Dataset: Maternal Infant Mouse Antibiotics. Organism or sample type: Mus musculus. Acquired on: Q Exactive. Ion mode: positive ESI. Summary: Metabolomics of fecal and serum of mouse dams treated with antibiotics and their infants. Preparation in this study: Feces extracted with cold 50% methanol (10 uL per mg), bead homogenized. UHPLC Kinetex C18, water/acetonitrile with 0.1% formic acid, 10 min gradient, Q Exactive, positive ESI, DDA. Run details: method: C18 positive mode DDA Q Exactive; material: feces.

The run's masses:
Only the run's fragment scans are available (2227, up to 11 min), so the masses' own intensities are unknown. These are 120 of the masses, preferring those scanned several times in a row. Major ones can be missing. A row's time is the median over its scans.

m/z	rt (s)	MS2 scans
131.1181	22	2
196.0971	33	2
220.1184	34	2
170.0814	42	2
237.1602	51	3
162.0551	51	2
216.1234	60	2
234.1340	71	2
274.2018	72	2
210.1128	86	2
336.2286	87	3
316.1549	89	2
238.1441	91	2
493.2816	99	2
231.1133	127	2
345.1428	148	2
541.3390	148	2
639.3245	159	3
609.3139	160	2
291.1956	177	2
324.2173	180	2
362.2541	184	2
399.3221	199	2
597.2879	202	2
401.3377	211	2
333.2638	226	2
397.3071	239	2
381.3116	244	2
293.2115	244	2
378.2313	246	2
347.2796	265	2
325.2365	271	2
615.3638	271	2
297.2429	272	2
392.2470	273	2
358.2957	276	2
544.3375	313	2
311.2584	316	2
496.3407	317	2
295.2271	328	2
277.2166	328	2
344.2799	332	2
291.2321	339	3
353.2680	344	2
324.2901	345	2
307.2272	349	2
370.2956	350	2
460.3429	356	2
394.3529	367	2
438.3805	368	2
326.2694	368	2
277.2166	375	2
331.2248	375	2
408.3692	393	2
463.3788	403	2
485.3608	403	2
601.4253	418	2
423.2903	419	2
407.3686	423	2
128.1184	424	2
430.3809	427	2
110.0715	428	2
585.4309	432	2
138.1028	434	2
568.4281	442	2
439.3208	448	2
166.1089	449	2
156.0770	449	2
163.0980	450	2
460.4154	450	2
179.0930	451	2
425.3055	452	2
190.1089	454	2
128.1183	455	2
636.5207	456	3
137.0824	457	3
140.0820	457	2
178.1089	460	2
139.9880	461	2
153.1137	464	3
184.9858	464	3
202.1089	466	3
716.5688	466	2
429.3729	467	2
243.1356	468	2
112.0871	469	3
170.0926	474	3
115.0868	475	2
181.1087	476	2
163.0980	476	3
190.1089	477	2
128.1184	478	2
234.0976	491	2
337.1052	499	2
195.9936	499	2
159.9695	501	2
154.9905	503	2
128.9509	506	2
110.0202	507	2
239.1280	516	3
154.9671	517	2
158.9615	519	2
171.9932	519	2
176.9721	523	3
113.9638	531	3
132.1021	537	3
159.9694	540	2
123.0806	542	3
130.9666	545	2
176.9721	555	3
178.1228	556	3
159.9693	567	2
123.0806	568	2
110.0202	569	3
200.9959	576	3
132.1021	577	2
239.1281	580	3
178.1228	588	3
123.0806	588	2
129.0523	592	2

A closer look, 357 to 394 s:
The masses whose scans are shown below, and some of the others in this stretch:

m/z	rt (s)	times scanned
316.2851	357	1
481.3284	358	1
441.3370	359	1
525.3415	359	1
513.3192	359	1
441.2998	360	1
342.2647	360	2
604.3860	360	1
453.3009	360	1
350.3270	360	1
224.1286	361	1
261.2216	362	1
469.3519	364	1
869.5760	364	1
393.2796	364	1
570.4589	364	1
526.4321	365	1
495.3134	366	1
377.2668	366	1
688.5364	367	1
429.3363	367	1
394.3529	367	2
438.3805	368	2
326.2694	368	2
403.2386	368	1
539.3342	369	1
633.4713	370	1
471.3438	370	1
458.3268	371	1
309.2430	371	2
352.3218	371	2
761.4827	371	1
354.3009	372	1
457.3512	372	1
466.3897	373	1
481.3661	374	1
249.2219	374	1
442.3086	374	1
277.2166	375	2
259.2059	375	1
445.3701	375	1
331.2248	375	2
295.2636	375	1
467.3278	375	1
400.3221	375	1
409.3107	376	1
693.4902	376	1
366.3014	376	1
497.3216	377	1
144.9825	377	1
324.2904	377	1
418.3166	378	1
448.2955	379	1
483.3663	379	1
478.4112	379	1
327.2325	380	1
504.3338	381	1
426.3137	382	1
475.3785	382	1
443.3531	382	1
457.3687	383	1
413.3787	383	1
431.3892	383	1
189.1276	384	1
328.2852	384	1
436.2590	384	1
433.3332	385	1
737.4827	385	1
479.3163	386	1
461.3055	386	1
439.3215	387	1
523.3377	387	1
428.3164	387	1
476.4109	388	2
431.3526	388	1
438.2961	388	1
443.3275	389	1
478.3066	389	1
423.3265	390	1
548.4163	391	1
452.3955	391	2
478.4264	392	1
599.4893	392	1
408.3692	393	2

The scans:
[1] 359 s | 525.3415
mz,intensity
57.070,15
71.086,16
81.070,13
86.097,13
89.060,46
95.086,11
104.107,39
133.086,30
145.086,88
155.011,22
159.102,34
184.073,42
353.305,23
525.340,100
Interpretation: Small ions: 159.102 C8H15O3+, 145.086 C7H13O3+, 104.107 C5H14NO+, 95.086 C7H11+, 89.060 C4H9O2+, 86.097 C5H12N+, 81.070 C6H9+, 71.086 C5H11+. No formula scored well. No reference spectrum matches.

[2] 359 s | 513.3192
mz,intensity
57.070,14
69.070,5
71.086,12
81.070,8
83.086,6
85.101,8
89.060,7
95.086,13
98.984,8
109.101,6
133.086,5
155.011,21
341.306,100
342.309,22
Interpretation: Probably LPG 18:0, C24H49O9P, as [M+H]+.
Annotated peaks:
- m/z 341.306 C21H41O3+
- m/z 155.011 C3H8O5P+
- m/z 109.101 C8H13+
- m/z 98.984 H4O4P+
- m/z 95.086 C7H11+
- m/z 89.060 C4H9O2+
- m/z 85.101 C6H13+
- m/z 83.086 C6H11+
- m/z 81.070 C6H9+
- m/z 71.086 C5H11+
- m/z 69.070 C5H9+
- m/z 57.070 C4H9+

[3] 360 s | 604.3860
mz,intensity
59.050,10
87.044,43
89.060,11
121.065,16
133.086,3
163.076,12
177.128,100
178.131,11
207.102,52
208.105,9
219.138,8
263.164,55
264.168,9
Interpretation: [M+NH4]+ of C34H50O8, probably Cc1cc(CCC(=O)OCCOCCOCCOC(=O)CCc2cc(C)c(O)c(C(C)(C)C)c2)cc(C(C)(C)C)c1O. Class: Benzene and substituted derivatives.
Annotated peaks:
- m/z 263.164 C16H23O3+
- m/z 219.138 C14H19O2+
- m/z 207.102 C12H15O3+
- m/z 177.128 C12H17O+
- m/z 163.076 C10H11O2+
- m/z 121.065 C8H9O+
- m/z 87.044 C4H7O2+
- m/z 59.050 C3H7O+
Chance of each structure for C34H50O8 [M+NH4]+:
- Cc1cc(CCC(=O)OCCOCCOCCOC(=O)CCc2cc(C)c(O)c(C(C)(C)C)c2)cc(C(C)(C)C)c1O (84%)
- not listed (16%)

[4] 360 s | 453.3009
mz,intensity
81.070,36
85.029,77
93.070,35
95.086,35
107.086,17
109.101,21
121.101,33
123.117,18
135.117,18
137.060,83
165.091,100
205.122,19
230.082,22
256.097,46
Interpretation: Tentative composition C29H41O4+.
Annotated peaks:
- m/z 205.122 C13H17O2+
- m/z 165.091 C10H13O2+
- m/z 137.060 C8H9O2+
- m/z 123.117 C9H15+
- m/z 109.101 C8H13+
- m/z 107.086 C8H11+
- m/z 95.086 C7H11+
- m/z 93.070 C7H9+
- m/z 85.029 C4H5O2+
- m/z 81.070 C6H9+
Chance of each structure for C29H40O4 [M+H]+:
- dihydrocelastrol, Cc1c(O)c(O)cc2c1CC=C1C2(C)CCC2(C)C3CC(C)(C(=O)O)CCC3(C)CCC12C (48%)
- not listed (52%)

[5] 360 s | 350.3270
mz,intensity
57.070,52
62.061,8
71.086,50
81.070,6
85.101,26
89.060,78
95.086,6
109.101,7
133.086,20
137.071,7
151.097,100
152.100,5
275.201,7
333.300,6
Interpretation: Tentatively 2-[2-(2-tridecoxyethoxy)ethoxy]ethanol, CCCCCCCCCCCCCOCCOCCOCCO or a related isomer (C19H40O4, [M+NH4]+).
Annotated peaks:
- m/z 333.300 C19H41O4+ (NH3 lost)
- m/z 151.097 C6H15O4+
- m/z 109.101 C8H13+
- m/z 95.086 C7H11+
- m/z 85.101 C6H13+
- m/z 81.070 C6H9+
- m/z 71.086 C5H11+
- m/z 57.070 C4H9+

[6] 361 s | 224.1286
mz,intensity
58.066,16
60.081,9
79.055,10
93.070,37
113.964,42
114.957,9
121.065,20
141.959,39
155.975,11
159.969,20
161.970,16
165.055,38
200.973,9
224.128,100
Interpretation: Composition C12H18NO3+; not identified further.

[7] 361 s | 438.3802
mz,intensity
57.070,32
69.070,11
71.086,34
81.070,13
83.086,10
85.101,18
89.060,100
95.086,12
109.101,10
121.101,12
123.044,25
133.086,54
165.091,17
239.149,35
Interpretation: Tentatively 2-[2-[2-[2-(2-tridecoxyethoxy)ethoxy]ethoxy]ethoxy]ethanol, CCCCCCCCCCCCCOCCOCCOCCOCCOCCO or a related isomer (C23H48O6, [M+NH4]+). Class: Organooxygen compounds.
Annotated peaks:
- m/z 239.149 C10H23O6+
- m/z 165.091 C10H13O2+
- m/z 123.044 C7H7O2+
- m/z 109.101 C8H13+
- m/z 95.086 C7H11+
- m/z 85.101 C6H13+
- m/z 83.086 C6H11+
- m/z 81.070 C6H9+
- m/z 71.086 C5H11+
- m/z 69.070 C5H9+
- m/z 57.070 C4H9+
Chance of each structure for C23H48O6 [M+NH4]+:
- 2-[2-[2-[2-(2-tridecoxyethoxy)ethoxy]ethoxy]ethoxy]ethanol, CCCCCCCCCCCCCOCCOCCOCCOCCOCCO (28%)
- not listed (72%)

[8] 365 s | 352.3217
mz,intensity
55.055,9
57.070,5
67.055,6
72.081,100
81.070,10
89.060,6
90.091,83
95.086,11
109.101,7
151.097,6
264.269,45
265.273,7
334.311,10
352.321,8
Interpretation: Level 3: related to FA 18:2 amide of norvaline, with -CO (-27.9949 Da). So [M+H]+ of C22H41NO2. Treat the relationship as a lead only.
Annotated peaks:
- m/z 352.321 C22H42NO2+ (precursor)
- m/z 334.311 C22H40NO+ (H2O lost)
- m/z 109.101 C8H13+
- m/z 95.086 C7H11+
- m/z 90.091 C4H12NO+
- m/z 81.070 C6H9+
- m/z 72.081 C4H10N+
- m/z 67.055 C5H7+
- m/z 57.070 C4H9+
- m/z 55.055 C4H7+

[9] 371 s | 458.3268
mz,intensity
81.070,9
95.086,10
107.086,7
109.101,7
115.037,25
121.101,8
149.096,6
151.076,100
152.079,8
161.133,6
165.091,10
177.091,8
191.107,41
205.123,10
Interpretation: Ion C28H44NO4+, likely [M+NH4]+ of C28H40O4; structure open. Class: Prenol lipids.
Annotated peaks:
- m/z 205.123 C13H17O2+
- m/z 191.107 C12H15O2+
- m/z 177.091 C11H13O2+
- m/z 165.091 C10H13O2+
- m/z 161.133 C12H17+
- m/z 151.076 C9H11O2+
- m/z 149.096 C10H13O+
- m/z 109.101 C8H13+
- m/z 107.086 C8H11+
- m/z 95.086 C7H11+
- m/z 81.070 C6H9+
Chance of each structure for C28H40O4 [M+NH4]+:
- 13'-carboxy-gamma-tocotrienol, CC(=CCCC(C)=CCCC1(C)CCc2cc(O)c(C)c(C)c2O1)CCC=C(C)C(=O)O (21%)
- CC(=CCCC(C)=CCCC1(C)CCc2c(C)c(O)cc(C)c2O1)CCC=C(C)C(=O)O (7%)
- CC(=CCCC1(C)CCc2cc(O)cc(C)c2O1)CCC=C(C)CC(C)C=C(C)C(=O)O (4%)
- not listed (68%)

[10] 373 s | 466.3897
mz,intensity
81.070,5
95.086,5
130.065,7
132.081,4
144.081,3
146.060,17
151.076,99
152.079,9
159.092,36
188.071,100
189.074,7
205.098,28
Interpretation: Ion C28H52NO4+, likely [M+NH4]+ of C28H48O4; structure open.

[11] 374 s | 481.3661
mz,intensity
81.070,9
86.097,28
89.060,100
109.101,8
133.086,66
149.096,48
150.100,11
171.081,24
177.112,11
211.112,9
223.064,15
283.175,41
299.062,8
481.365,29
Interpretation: Small ions: 149.096 C10H13O+, 109.101 C8H13+, 89.060 C4H9O2+, 86.097 C5H12N+, 81.070 C6H9+. No formula scored well. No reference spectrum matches.

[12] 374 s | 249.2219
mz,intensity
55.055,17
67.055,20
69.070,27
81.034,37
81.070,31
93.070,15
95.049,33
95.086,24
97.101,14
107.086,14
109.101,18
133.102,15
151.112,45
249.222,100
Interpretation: Composition C17H29O+; not identified further.
Annotated peaks:
- m/z 249.222 C17H29O+ (precursor)
- m/z 151.112 C10H15O+ (C7H14 lost)
- m/z 109.101 C8H13+
- m/z 107.086 C8H11+
- m/z 97.101 C7H13+
- m/z 95.086 C7H11+
- m/z 95.049 C6H7O+
- m/z 93.070 C7H9+
- m/z 81.070 C6H9+
- m/z 81.034 C5H5O+
- m/z 69.070 C5H9+
- m/z 67.055 C5H7+
- m/z 55.055 C4H7+

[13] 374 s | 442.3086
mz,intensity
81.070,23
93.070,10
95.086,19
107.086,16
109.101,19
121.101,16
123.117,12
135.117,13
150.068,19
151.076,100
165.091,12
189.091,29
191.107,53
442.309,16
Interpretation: Ranked ion formulas (unconfirmed): C24H45NO4P+ 0.59. If right, neutral C24H44NO4P, [M+H]+. If C24H45NO4P+: peaks explained: 123.117 C9H15+, 109.101 C8H13+, 107.086 C8H11+, 95.086 C7H11+, 93.070 C7H9+, 81.070 C6H9+. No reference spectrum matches.

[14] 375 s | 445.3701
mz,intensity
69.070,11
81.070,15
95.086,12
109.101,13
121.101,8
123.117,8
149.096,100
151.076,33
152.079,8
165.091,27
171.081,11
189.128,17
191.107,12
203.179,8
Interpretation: Tentative composition C29H49O3+. Class: Prenol lipids.
Annotated peaks:
- m/z 203.179 C15H23+
- m/z 191.107 C12H15O2+
- m/z 189.128 C13H17O+
- m/z 171.081 C12H11O+
- m/z 165.091 C10H13O2+
- m/z 151.076 C9H11O2+
- m/z 149.096 C10H13O+
- m/z 123.117 C9H15+
- m/z 109.101 C8H13+
- m/z 95.086 C7H11+
- m/z 81.070 C6H9+
- m/z 69.070 C5H9+

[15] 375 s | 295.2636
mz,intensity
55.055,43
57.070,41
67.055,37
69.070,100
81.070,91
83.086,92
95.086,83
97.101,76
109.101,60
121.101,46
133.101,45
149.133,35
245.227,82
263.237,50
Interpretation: Tentatively the lipid FA 18:1;O methyl ester (C19H36O3, [M+H-H2O]+).
Annotated peaks:
- m/z 263.237 C18H31O+ (CH4O lost)
- m/z 245.227 C18H29+
- m/z 149.133 C11H17+
- m/z 109.101 C8H13+
- m/z 97.101 C7H13+
- m/z 95.086 C7H11+
- m/z 83.086 C6H11+
- m/z 81.070 C6H9+
- m/z 69.070 C5H9+
- m/z 67.055 C5H7+
- m/z 57.070 C4H9+
- m/z 55.055 C4H7+

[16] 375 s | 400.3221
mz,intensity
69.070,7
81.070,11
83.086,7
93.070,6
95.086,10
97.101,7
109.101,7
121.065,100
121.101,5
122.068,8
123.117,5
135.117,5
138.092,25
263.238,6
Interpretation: Lipid FA 18:2 amide of tyramine (C26H41NO2, [M+H]+), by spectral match. Double-bond position and branching are not determined.
Annotated peaks:
- m/z 138.092 C8H12NO+
- m/z 123.117 C9H15+
- m/z 121.065 C8H9O+
- m/z 109.101 C8H13+
- m/z 97.101 C7H13+
- m/z 95.086 C7H11+
- m/z 93.070 C7H9+
- m/z 83.086 C6H11+
- m/z 81.070 C6H9+
- m/z 69.070 C5H9+

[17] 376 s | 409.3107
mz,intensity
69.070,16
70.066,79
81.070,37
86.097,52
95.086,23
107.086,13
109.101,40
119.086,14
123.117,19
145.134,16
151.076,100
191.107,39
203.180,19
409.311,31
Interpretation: Small ions: 151.076 C9H11O2+, 145.134 C7H17N2O+, 123.117 C9H15+, 119.086 C9H11+, 109.101 C8H13+, 107.086 C8H11+, 95.086 C7H11+, 86.097 C5H12N+, 81.070 C6H9+, 70.066 C4H8N+, 69.070 C5H9+. No formula scored well. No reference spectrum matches.

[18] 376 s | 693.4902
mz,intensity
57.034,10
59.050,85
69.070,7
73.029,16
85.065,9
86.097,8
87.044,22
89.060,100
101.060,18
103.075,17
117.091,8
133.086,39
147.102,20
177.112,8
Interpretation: Small ions: 147.102 C7H15O3+, 117.091 C6H13O2+, 103.075 C5H11O2+, 101.060 C5H9O2+, 89.060 C4H9O2+, 87.044 C4H7O2+, 86.097 C5H12N+, 85.065 C5H9O+, 73.029 C3H5O2+, 69.070 C5H9+, 59.050 C3H7O+. Ranked ion formulas (unconfirmed): C35H69N2O11+ 0.42. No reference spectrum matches.

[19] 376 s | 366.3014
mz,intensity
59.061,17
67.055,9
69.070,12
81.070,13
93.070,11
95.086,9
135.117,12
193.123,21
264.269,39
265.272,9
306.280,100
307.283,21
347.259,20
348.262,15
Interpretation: Composition C22H40NO3+; not identified further.
Annotated peaks:
- m/z 306.280 C20H36NO+ (C2H4O2 lost)
- m/z 264.269 C18H34N+
- m/z 193.123 C12H17O2+
- m/z 95.086 C7H11+
- m/z 93.070 C7H9+
- m/z 81.070 C6H9+
- m/z 69.070 C5H9+
- m/z 67.055 C5H7+

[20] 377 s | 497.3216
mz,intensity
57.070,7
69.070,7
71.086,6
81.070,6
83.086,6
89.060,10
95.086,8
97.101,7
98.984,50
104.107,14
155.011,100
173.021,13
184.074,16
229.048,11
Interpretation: Small ions: 104.107 C5H14NO+, 97.101 C7H13+, 95.086 C7H11+, 89.060 C4H9O2+, 83.086 C6H11+, 81.070 C6H9+, 71.086 C5H11+, 69.070 C5H9+, 57.070 C4H9+. No formula scored well. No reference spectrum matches.

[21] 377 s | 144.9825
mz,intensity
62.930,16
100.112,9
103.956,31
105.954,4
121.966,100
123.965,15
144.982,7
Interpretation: Reads as inorganic or metal-containing ion.

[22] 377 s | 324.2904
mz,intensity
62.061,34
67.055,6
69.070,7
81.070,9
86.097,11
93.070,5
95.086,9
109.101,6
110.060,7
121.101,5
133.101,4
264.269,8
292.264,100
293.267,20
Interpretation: Probably NAE 18:2, C20H37NO2, as [M+H]+.
Annotated peaks:
- m/z 292.264 C19H34NO+ (CH4O lost)
- m/z 264.269 C18H34N+ (C2H4O2 lost)
- m/z 110.060 C6H8NO+
- m/z 109.101 C8H13+
- m/z 95.086 C7H11+
- m/z 93.070 C7H9+
- m/z 86.097 C5H12N+
- m/z 81.070 C6H9+
- m/z 69.070 C5H9+
- m/z 67.055 C5H7+
- m/z 62.061 C2H8NO+

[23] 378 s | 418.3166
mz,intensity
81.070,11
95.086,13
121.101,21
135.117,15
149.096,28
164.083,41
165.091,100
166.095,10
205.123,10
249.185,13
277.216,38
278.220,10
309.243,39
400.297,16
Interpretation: Small ions: 165.091 C10H13O2+, 149.096 C10H13O+, 95.086 C7H11+, 81.070 C6H9+. Ranked ion formulas (unconfirmed): C22H44NO6+ 0.30. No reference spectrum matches.

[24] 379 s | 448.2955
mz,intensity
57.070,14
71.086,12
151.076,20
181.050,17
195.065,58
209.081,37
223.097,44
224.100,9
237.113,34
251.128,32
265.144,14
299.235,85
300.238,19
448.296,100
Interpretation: Small ions: 151.076 C9H11O2+, 71.086 C5H11+, 57.070 C4H9+. No formula scored well. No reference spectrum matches.

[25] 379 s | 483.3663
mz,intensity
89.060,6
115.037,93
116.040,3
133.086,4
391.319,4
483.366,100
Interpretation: Ion C26H52NaO6+, likely [M+Na]+ of C26H52O6; structure open.
Annotated peaks:
- m/z 483.366 C26H52NaO6+ (precursor)
- m/z 115.037 C3H8NaO3+

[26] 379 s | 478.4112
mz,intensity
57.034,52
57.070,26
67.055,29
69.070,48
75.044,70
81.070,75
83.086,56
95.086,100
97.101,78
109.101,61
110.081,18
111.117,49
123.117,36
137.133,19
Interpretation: Comes out with scan 25, and the two masses fit one molecule, C26H52O6, as [M+Na]+ there and [M+NH4]+ here. The ion is then C26H56NO6+.
Annotated peaks:
- m/z 137.133 C10H17+
- m/z 123.117 C9H15+
- m/z 111.117 C8H15+
- m/z 109.101 C8H13+
- m/z 97.101 C7H13+
- m/z 95.086 C7H11+
- m/z 83.086 C6H11+
- m/z 81.070 C6H9+
- m/z 75.044 C3H7O2+
- m/z 69.070 C5H9+
- m/z 67.055 C5H7+
- m/z 57.070 C4H9+
- m/z 57.034 C3H5O+

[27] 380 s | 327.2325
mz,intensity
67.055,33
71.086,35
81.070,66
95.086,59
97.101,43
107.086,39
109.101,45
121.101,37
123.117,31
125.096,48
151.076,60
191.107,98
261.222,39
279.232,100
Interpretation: Small ions: 151.076 C9H11O2+, 125.096 C8H13O+, 123.117 C9H15+, 109.101 C8H13+, 107.086 C8H11+, 97.101 C7H13+, 95.086 C7H11+, 81.070 C6H9+, 71.086 C5H11+, 67.055 C5H7+. No formula scored well. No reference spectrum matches.

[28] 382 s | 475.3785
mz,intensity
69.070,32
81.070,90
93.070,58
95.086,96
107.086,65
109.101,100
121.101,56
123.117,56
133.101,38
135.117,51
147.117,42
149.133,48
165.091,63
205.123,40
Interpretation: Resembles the [M+H-H2O]+ spectrum of Protopanaxadiol (CC(C)=CCCC(C)(O)C1CCC2(C)C1C(O)CC1C3(C)CCC(O)C(C)(C)C3CCC12C, m/z 443.3884); the precursor differs by +O2. That gives C30H51O4+. Probably two more oxygens; the site is not known. Treat the relationship as a lead only.
Annotated peaks:
- m/z 205.123 C13H17O2+
- m/z 165.091 C10H13O2+
- m/z 149.133 C11H17+
- m/z 147.117 C11H15+
- m/z 123.117 C9H15+
- m/z 109.101 C8H13+
- m/z 107.086 C8H11+
- m/z 95.086 C7H11+
- m/z 93.070 C7H9+
- m/z 81.070 C6H9+
- m/z 69.070 C5H9+

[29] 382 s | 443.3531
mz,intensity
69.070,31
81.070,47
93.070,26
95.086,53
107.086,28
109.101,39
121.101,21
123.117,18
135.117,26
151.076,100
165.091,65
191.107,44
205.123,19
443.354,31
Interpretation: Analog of 11-oxo-alpha-amyrin (CC1CCC2(C)CCC3(C)C(=CC(=O)C4C5(C)CCC(O)C(C)(C)C5CCC43C)C2C1C); mass difference +1.9793, +O -CH2. That gives C29H46O3 ([M+H]+). The scaffold is a hypothesis.
Annotated peaks:
- m/z 443.354 C29H47O3+ (precursor)
- m/z 165.091 C10H13O2+
- m/z 151.076 C9H11O2+
- m/z 123.117 C9H15+
- m/z 109.101 C8H13+
- m/z 107.086 C8H11+
- m/z 95.086 C7H11+
- m/z 93.070 C7H9+
- m/z 81.070 C6H9+
- m/z 69.070 C5H9+

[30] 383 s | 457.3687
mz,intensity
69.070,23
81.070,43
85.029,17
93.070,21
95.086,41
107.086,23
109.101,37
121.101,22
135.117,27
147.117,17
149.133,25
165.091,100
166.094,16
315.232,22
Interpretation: Level 3: related to the [M+H-2H2O]+ ion of Protopanaxadiol, CC(C)=CCCC(C)(O)C1CCC2(C)C1C(O)CC1C3(C)CCC(O)C(C)(C)C3CCC12C, with +O2 (+31.9898 Da). Ion formula C30H49O3+. Treat the relationship as a lead only.
Annotated peaks:
- m/z 165.091 C10H13O2+
- m/z 149.133 C11H17+
- m/z 147.117 C11H15+
- m/z 109.101 C8H13+
- m/z 107.086 C8H11+
- m/z 95.086 C7H11+
- m/z 93.070 C7H9+
- m/z 81.070 C6H9+
- m/z 69.070 C5H9+

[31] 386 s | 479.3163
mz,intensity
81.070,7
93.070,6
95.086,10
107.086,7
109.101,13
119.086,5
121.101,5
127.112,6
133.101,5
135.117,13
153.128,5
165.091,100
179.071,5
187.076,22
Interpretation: Tentative composition C31H43O4+. This ion alone may not settle the call.
Annotated peaks:
- m/z 187.076 C12H11O2+
- m/z 179.071 C10H11O3+
- m/z 165.091 C10H13O2+
- m/z 153.128 C10H17O+
- m/z 127.112 C8H15O+
- m/z 119.086 C9H11+
- m/z 109.101 C8H13+
- m/z 107.086 C8H11+
- m/z 95.086 C7H11+
- m/z 93.070 C7H9+
- m/z 81.070 C6H9+

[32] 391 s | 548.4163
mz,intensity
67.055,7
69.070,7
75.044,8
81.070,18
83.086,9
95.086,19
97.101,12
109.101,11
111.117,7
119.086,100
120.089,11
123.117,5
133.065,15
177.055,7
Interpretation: Ranked ion formulas (unconfirmed): C29H58NO8+ 0.74. If C29H58NO8+: fragment formulas: 177.055 C10H9O3+, 133.065 C9H9O+, 123.117 C9H15+, 119.086 C9H11+, 111.117 C8H15+, 109.101 C8H13+, 97.101 C7H13+, 95.086 C7H11+, 83.086 C6H11+, 81.070 C6H9+, 75.044 C3H7O2+, 69.070 C5H9+, 67.055 C5H7+. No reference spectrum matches.

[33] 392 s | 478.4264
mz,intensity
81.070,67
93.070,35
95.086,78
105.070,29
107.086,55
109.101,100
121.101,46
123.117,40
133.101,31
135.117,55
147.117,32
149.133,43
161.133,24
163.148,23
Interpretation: Composition C30H56NO3+; not identified further. Class: Prenol lipids.
Annotated peaks:
- m/z 163.148 C12H19+
- m/z 161.133 C12H17+
- m/z 149.133 C11H17+
- m/z 147.117 C11H15+
- m/z 123.117 C9H15+
- m/z 109.101 C8H13+
- m/z 107.086 C8H11+
- m/z 105.070 C8H9+
- m/z 95.086 C7H11+
- m/z 93.070 C7H9+
- m/z 81.070 C6H9+

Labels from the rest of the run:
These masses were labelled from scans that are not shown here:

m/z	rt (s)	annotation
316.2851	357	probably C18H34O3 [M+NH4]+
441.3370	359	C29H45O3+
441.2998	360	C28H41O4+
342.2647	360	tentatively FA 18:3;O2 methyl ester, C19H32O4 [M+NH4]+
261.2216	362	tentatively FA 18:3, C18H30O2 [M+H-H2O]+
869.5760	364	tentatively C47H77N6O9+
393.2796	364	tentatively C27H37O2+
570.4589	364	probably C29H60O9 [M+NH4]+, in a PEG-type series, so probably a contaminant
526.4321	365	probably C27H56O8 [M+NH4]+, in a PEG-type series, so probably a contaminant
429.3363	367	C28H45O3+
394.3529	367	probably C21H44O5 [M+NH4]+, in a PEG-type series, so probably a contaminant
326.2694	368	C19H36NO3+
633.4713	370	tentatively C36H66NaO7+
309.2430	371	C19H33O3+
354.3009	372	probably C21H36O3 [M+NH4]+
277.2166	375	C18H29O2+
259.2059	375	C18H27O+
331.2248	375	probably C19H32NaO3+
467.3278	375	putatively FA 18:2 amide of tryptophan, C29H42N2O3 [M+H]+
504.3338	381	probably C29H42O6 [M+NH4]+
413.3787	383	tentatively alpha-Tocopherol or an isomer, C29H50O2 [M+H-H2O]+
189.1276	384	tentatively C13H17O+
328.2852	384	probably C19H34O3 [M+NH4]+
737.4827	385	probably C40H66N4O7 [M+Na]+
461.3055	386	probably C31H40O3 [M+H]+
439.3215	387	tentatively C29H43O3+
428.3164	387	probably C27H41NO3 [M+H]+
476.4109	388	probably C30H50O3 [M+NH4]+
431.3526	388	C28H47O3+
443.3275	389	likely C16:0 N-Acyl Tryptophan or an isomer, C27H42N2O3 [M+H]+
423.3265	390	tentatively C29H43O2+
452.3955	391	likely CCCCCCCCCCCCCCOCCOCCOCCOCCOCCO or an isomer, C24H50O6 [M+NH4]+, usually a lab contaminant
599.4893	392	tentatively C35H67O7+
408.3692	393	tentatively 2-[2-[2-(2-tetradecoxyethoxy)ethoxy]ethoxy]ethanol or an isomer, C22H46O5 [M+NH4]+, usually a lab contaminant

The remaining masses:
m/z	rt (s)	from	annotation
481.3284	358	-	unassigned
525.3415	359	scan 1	unassigned
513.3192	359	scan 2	likely LPG 18:0, C24H49O9P [M+H]+
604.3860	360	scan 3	likely Cc1cc(CCC(=O)OCCOCCOCCOC(=O)CCc2cc(C)c(O)c(C(C)(C)C)c2)cc(C(C)(C)C)c1O, C34H50O8 [M+NH4]+, usually a lab contaminant
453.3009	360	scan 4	tentatively C29H41O4+
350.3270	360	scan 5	tentatively 2-[2-(2-tridecoxyethoxy)ethoxy]ethanol or an isomer, C19H40O4 [M+NH4]+, usually a lab contaminant
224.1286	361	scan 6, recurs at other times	probably C12H18NO3+ (perhaps background, or a peak's tail)
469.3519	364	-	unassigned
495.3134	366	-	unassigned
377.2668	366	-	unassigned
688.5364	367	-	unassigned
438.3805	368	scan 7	tentatively 2-[2-[2-[2-(2-tridecoxyethoxy)ethoxy]ethoxy]ethoxy]ethanol or an isomer, C23H48O6 [M+NH4]+, usually a lab contaminant
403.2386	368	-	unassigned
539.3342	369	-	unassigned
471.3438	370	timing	probably [M+Na]+ of the molecule that gives 466.3897 (C28H48O4)
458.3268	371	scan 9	probably C28H40O4 [M+NH4]+
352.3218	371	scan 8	probably C22H41NO2 [M+H]+
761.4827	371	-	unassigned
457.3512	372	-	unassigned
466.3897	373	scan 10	probably C28H48O4 [M+NH4]+
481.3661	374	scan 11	unassigned
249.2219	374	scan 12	C17H29O+
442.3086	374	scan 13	unassigned
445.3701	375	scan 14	tentatively C29H49O3+
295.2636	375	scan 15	tentatively FA 18:1;O methyl ester, C19H36O3 [M+H-H2O]+
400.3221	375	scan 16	putatively FA 18:2 amide of tyramine, C26H41NO2 [M+H]+
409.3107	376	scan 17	unassigned
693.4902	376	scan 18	unassigned
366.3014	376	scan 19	C22H40NO3+
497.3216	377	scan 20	unassigned
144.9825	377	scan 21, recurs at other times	probably an inorganic or metal-containing ion (perhaps background, or a peak's tail)
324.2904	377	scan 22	likely NAE 18:2, C20H37NO2 [M+H]+
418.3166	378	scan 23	unassigned
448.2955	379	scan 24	unassigned
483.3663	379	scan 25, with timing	probably [M+Na]+ of the molecule that gives 478.4112 (C26H52O6)
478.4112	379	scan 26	probably C26H52O6 [M+NH4]+
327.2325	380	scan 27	unassigned
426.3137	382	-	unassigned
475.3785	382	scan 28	C30H51O4+
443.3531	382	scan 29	probably C29H46O3 [M+H]+
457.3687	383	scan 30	C30H49O3+
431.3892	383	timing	probably [M+H]+ of the molecule that gives 413.3787 (tentatively alpha-Tocopherol or an isomer)
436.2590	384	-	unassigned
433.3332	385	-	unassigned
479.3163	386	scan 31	tentatively C31H43O4+
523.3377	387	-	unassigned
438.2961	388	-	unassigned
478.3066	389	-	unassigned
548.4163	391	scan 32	unassigned
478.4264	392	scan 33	C30H56NO3+

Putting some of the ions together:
- At 373 s, 2 masses probably come from one molecule, C28H48O4: 466.3897 [M+NH4]+ and 471.3438 [M+Na]+.
- At 379 s, 2 masses probably come from one molecule, C26H52O6: 478.4112 [M+NH4]+ and 483.3663 [M+Na]+.
- At 383 s, 2 masses probably come from one molecule, tentatively alpha-Tocopherol or an isomer (C29H50O2): 413.3787 [M+H-H2O]+ and 431.3892 [M+H]+.